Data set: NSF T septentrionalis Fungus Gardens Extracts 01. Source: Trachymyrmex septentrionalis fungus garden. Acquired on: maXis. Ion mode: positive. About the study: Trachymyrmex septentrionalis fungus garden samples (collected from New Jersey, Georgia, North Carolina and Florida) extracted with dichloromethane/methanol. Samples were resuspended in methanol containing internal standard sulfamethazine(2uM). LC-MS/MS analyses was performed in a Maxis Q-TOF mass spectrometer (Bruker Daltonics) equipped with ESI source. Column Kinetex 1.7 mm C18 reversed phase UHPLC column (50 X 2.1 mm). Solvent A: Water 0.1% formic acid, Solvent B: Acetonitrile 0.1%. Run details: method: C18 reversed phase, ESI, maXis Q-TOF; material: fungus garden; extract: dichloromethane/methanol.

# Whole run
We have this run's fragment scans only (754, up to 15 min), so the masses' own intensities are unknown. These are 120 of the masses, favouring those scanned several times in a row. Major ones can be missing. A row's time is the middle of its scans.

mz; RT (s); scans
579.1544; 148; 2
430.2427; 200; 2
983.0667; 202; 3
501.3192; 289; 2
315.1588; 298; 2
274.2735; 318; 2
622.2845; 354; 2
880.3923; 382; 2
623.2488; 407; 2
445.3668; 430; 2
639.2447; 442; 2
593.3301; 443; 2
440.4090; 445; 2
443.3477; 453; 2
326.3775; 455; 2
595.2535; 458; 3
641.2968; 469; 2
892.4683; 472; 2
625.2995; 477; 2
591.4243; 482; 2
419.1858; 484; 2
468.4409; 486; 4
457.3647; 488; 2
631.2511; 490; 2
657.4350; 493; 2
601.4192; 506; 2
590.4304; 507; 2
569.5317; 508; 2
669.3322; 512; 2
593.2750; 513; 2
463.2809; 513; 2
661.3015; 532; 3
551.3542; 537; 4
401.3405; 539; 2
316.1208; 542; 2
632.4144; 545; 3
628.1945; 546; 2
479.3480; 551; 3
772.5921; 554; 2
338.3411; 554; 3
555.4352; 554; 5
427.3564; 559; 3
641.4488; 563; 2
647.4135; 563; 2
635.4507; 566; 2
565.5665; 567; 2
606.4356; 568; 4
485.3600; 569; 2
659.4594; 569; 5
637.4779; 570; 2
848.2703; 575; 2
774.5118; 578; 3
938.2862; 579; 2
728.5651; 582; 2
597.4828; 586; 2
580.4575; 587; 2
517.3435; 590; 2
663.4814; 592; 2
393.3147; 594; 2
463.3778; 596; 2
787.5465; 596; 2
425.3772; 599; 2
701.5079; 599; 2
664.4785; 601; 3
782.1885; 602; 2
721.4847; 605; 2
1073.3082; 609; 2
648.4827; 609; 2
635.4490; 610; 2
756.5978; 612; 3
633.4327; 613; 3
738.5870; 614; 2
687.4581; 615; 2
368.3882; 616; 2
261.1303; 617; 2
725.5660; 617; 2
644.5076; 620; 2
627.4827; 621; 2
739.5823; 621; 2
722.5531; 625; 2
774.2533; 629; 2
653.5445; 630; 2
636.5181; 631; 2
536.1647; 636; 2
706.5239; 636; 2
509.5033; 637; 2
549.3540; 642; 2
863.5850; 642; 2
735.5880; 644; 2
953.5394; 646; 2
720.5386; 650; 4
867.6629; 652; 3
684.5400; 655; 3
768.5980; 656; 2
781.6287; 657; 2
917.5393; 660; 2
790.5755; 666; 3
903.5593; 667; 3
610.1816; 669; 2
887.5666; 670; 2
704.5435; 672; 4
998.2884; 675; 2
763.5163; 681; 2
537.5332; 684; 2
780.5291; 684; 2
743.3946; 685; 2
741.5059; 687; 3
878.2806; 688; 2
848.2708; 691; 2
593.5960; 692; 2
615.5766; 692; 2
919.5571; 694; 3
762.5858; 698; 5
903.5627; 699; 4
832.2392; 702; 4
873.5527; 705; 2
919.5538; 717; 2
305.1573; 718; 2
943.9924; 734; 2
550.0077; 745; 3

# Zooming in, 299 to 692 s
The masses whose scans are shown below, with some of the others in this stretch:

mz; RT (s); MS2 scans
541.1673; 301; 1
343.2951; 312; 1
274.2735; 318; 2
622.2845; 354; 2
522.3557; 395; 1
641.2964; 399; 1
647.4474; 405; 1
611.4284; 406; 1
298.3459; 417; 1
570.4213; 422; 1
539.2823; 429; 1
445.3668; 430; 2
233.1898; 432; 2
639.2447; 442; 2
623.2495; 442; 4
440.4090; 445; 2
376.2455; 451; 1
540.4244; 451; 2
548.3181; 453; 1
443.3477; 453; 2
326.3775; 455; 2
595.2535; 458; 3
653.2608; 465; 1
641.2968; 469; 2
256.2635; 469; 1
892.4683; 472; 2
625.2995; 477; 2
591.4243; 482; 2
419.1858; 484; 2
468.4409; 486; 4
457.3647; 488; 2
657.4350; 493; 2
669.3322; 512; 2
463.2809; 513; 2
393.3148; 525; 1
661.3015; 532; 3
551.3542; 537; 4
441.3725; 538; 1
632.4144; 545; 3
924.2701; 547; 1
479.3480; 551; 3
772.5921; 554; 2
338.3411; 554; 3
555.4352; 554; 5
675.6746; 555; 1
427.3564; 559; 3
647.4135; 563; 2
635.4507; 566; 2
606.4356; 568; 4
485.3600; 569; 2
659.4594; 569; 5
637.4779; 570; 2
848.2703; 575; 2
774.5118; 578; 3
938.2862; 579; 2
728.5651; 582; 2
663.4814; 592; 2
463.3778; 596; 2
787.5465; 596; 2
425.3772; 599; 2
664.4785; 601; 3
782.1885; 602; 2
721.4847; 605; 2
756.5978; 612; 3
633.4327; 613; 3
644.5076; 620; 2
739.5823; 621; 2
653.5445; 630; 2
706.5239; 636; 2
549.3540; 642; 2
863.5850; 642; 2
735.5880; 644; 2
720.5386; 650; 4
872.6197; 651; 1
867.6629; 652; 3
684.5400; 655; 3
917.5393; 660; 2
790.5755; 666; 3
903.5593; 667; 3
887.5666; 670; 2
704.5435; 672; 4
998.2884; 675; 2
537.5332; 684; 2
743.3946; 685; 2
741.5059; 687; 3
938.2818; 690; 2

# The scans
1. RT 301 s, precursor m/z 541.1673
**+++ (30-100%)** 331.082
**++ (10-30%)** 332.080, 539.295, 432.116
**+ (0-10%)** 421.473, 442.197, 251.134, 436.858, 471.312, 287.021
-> Ion formula probably C26H30NaO11+. Confidence 0.81.
Assigned peaks:
  331.082 = C17H15O7+

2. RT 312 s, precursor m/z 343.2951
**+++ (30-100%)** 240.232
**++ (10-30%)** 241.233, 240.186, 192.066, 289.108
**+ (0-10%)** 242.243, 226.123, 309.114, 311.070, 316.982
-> Composition C19H39N2O3+; not identified further. Confidence 0.94. Class: Carboxylic acids and derivatives.
Assigned peaks:
  240.232 = C15H30NO+

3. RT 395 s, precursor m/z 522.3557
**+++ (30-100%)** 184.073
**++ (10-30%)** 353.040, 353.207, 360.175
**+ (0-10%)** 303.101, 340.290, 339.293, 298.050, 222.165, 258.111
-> Composition C26H53NO7P+; not identified further. Confidence 0.98.
Assigned peaks:
  353.207 = C16H34O6P+
  258.111 = C8H21NO6P+
  184.073 = C5H15NO4P+

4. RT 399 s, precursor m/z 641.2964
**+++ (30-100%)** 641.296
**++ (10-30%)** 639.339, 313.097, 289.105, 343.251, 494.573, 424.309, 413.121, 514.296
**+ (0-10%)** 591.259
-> Ion formula probably C36H41N4O7+. This scan alone may not settle the call. Confidence 0.77.
Candidates for C36H40N4O7 [M+H]+, with the chance of each:
  CCC1c2cc3[nH]c4c(c3C)C(=O)C(O)(C(=O)OC)c4c3nc(cc4[nH]c(cc(n2)C1C)c(C(C)=O)c4C)C(C)C3CCC(=O)OC 14%
  CC(=O)OC(C)C1=C(C)c2cc3[nH]c(cc4[nH]c(cc5nc(cc1n2)C(C)=C5CCC(=O)O)c(CCC(=O)O)c4C)c(C)c3C(C)O 12%
  CC(=O)OC(C)C1=C(C)c2cc3nc(cc4[nH]c(cc5[nH]c(cc1n2)c(C)c5C(C)O)c(C)c4CCC(=O)O)C(CCC(=O)O)=C3C 9%
  none of these 65%
Assigned peaks:
  641.296 = C36H41N4O7+ precursor
  591.259 = C35H35N4O5+
  514.296 = C33H40NO4+
  413.121 = C20H19N3O7+•
  343.251 = C22H33NO2+•
  313.097 = C20H13N2O2+
  289.105 = C14H15N3O4+•

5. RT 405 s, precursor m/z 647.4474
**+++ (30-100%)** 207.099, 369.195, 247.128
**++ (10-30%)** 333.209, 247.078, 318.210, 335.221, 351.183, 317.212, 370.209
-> Ion formula probably C36H64NaO8+. This scan alone may not settle the call. Some main peaks are unassigned, so the spectrum may be mixed.

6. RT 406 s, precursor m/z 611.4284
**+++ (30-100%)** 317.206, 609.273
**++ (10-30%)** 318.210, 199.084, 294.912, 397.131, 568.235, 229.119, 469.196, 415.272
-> Ion formula probably C36H60NaO6+. This scan alone may not settle the call. Some main peaks are unassigned, so the spectrum may be mixed.

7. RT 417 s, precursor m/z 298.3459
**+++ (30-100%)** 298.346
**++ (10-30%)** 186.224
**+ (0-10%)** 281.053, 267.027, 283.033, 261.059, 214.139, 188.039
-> Ion formula probably C20H44N+. This scan alone may not settle the call.

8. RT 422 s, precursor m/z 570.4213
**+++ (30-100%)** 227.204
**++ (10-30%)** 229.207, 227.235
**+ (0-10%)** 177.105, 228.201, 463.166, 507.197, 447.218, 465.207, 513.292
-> Ion formula probably C28H60NO10+. Some main peaks are unassigned, so the spectrum may be mixed.

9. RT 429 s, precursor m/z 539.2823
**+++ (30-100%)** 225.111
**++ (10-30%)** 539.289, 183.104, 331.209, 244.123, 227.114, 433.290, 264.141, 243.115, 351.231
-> Ion formula probably C26H44NaO10+.

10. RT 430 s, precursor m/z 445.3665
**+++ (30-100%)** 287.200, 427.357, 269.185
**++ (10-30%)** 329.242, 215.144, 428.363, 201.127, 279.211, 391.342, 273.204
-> Composition C29H49O3+; not identified further.

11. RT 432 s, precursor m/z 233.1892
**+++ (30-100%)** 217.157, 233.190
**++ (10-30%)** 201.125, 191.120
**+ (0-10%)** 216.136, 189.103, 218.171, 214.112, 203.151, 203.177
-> Ion formula probably C16H25O+. This scan alone may not settle the call.

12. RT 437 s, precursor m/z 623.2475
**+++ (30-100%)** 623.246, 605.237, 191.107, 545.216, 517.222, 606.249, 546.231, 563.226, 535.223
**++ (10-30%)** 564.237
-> Ion formula probably C34H39O11+.

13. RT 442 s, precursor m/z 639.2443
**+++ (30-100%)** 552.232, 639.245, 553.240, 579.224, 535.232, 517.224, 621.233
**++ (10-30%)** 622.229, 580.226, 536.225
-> Ion formula probably C35H35N4O8+.

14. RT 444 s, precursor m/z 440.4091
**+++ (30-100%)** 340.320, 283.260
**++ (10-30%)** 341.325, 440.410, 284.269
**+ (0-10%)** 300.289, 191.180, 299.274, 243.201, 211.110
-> Ion formula probably C27H54NO3+. This scan alone may not settle the call. Confidence 0.88.
Assigned peaks:
  440.410 = C27H54NO3+ precursor
  340.320 = C21H42NO2+
  300.289 = C18H38NO2+
  191.180 = C14H23+

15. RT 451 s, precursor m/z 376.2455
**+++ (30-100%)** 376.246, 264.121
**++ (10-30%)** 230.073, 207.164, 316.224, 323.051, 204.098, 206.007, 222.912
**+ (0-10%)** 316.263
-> Ion formula probably C20H35NNaO4+. This scan alone may not settle the call.

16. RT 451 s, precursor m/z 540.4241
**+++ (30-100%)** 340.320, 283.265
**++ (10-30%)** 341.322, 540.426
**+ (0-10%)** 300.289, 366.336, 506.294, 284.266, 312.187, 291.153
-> Ion formula probably C31H58NO6+. This scan alone may not settle the call. Confidence 0.78.
Assigned peaks:
  540.426 = C31H58NO6+ precursor
  366.336 = C23H44NO2+
  340.320 = C21H42NO2+
  300.289 = C18H38NO2+

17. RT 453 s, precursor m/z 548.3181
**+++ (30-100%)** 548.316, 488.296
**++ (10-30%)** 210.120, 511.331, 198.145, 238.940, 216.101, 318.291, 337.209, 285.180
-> Ion formula probably C28H47NNaO8+.

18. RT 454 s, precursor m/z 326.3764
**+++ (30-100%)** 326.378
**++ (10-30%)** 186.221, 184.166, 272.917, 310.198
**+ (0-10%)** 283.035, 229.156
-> Composition C22H48N+; not identified further. This scan alone may not settle the call.

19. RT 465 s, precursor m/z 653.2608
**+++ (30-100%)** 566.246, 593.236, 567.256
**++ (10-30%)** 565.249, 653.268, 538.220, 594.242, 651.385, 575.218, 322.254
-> Ion formula probably C36H37N4O8+. Another ion of the same compound would help confirm this.

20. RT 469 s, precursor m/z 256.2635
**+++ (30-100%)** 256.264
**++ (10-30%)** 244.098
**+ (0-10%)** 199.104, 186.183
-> Ion formula probably C16H34NO+. This scan alone may not settle the call.

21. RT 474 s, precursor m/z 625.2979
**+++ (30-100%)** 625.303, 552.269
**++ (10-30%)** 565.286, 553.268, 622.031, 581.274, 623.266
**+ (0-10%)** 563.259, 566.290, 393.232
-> Ion formula probably C36H41N4O6+. This scan alone may not settle the call.

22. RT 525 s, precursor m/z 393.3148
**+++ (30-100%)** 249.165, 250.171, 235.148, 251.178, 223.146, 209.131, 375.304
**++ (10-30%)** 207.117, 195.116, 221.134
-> Ion formula probably C28H41O+. Confidence 0.86.
Assigned peaks:
  375.304 = C28H39+ loss of H2O
  250.171 = C19H22+•
  249.165 = C19H21+
  235.148 = C18H19+
  207.117 = C16H15+
  195.116 = C15H15+

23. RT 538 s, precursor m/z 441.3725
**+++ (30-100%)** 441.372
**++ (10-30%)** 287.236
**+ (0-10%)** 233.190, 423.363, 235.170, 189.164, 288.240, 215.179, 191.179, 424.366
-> Composition C30H49O2+; not identified further. Confidence 1.00.
Assigned peaks:
  441.372 = C30H49O2+ precursor
  423.363 = C30H47O+ loss of H2O
  287.236 = C20H31O+
  235.170 = C15H23O2+
  233.190 = C16H25O+
  215.179 = C16H23+
  191.179 = C14H23+
  189.164 = C14H21+

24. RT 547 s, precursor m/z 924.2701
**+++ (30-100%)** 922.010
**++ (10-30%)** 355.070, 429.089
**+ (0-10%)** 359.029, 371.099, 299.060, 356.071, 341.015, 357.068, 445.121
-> Likely siloxane background ion. Confidence 0.95.

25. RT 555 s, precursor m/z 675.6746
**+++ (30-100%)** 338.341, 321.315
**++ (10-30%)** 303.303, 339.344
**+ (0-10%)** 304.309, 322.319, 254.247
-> Composition C44H87N2O2+; not identified further. Confidence 1.00.
Assigned peaks:
  338.341 = C22H44NO+
  321.315 = C22H41O+
  303.303 = C22H39+
  254.247 = C16H32NO+

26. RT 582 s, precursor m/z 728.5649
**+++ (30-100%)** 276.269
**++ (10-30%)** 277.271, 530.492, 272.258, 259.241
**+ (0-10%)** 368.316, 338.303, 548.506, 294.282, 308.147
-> [M+H]+ of HexCer 35:2;O3, C41H77NO9. Confidence 0.93.
Assigned peaks:
  530.492 = C35H64NO2+
  368.316 = C22H42NO3+
  338.303 = C21H40NO2+
  276.269 = C19H34N+
  272.258 = C16H34NO2+
  259.241 = C19H31+

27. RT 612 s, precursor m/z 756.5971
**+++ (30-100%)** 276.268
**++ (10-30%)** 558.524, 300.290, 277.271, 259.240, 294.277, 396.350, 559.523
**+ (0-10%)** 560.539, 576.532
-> C43H82NO9+; most likely C43H81NO9 as [M+H]+. No structure assigned. Confidence 1.00. Class: Sphingolipids.
Assigned peaks:
  576.532 = C37H70NO3+
  560.539 = C37H70NO2+
  559.523 = C41H67+
  558.524 = C37H68NO2+
  300.290 = C18H38NO2+
  276.268 = C19H34N+

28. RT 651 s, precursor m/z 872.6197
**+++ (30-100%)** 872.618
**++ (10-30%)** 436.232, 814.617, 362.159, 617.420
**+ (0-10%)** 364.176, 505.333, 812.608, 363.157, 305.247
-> Lipid: PE 46:8 (C51H86NO8P, [M+H]+). Only the total of carbons and double bonds is known.
Assigned peaks:
  872.618 = C51H87NO8P+ precursor
  812.608 = C50H85O6P+•
  617.420 = C36H60NO5P+•
  505.333 = C29H48NO4P+•
  305.247 = C20H33O2+

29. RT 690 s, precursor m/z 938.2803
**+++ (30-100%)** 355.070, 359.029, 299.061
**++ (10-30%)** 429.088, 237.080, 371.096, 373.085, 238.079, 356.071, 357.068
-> Likely siloxane background ion. Confidence 0.95.

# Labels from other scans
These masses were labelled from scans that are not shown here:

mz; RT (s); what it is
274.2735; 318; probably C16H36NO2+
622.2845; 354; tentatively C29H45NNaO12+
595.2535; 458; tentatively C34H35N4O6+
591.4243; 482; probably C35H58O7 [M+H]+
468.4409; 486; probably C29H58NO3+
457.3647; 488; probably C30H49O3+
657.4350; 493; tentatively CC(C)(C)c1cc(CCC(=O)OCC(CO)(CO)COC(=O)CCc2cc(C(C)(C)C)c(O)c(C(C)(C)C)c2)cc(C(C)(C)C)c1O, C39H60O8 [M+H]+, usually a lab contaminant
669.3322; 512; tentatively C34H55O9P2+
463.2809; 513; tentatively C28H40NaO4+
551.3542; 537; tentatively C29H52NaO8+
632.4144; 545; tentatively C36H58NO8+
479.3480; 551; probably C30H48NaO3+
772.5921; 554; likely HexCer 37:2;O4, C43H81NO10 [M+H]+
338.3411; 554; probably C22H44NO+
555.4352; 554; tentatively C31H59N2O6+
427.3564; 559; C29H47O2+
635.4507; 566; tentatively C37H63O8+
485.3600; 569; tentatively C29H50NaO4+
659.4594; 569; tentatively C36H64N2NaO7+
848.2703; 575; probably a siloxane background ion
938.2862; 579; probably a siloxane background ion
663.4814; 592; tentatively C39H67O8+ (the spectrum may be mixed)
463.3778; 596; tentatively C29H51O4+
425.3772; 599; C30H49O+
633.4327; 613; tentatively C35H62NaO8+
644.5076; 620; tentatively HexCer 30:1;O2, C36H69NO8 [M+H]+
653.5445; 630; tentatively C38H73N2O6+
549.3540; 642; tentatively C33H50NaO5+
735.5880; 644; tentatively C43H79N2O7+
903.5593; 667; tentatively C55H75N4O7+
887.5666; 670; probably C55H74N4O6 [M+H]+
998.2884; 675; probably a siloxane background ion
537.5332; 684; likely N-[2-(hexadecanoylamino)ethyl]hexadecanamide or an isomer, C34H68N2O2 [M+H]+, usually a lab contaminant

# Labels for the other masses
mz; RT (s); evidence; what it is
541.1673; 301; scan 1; tentatively C26H30NaO11+
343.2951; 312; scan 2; C19H39N2O3+
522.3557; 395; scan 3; C26H53NO7P+
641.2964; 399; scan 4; tentatively C36H41N4O7+
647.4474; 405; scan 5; tentatively C36H64NaO8+ (the spectrum may be mixed)
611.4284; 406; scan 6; tentatively C36H60NaO6+ (the spectrum may be mixed)
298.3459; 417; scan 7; tentatively C20H44N+
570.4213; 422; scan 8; tentatively C28H60NO10+ (the spectrum may be mixed)
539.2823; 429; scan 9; tentatively C26H44NaO10+
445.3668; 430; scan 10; probably C29H49O3+
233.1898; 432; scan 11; tentatively C16H25O+
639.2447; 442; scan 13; tentatively C35H35N4O8+
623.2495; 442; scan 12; tentatively C34H39O11+
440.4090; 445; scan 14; tentatively C27H54NO3+
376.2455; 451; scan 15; tentatively C20H35NNaO4+
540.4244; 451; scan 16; tentatively C31H58NO6+
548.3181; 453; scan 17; tentatively C28H47NNaO8+
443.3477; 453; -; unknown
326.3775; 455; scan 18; probably C22H48N+
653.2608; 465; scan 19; tentatively C36H37N4O8+
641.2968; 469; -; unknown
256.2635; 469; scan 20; tentatively C16H34NO+
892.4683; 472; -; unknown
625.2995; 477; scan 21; tentatively C36H41N4O6+
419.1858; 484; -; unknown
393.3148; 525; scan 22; tentatively C28H41O+
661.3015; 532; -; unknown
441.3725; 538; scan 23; C30H49O2+
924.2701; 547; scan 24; probably a siloxane background ion
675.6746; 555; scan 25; C44H87N2O2+
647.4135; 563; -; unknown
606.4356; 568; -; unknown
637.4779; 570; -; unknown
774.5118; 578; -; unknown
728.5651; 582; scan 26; HexCer 35:2;O3, C41H77NO9 [M+H]+
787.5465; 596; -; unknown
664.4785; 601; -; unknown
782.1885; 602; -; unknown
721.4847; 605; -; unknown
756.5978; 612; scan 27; probably C43H81NO9 [M+H]+
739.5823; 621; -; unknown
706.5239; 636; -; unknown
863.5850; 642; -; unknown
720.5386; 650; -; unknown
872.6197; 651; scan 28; PE 46:8, C51H86NO8P [M+H]+
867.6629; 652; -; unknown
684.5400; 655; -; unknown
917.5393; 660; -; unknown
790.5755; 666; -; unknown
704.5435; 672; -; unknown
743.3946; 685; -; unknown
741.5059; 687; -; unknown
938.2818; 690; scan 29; probably a siloxane background ion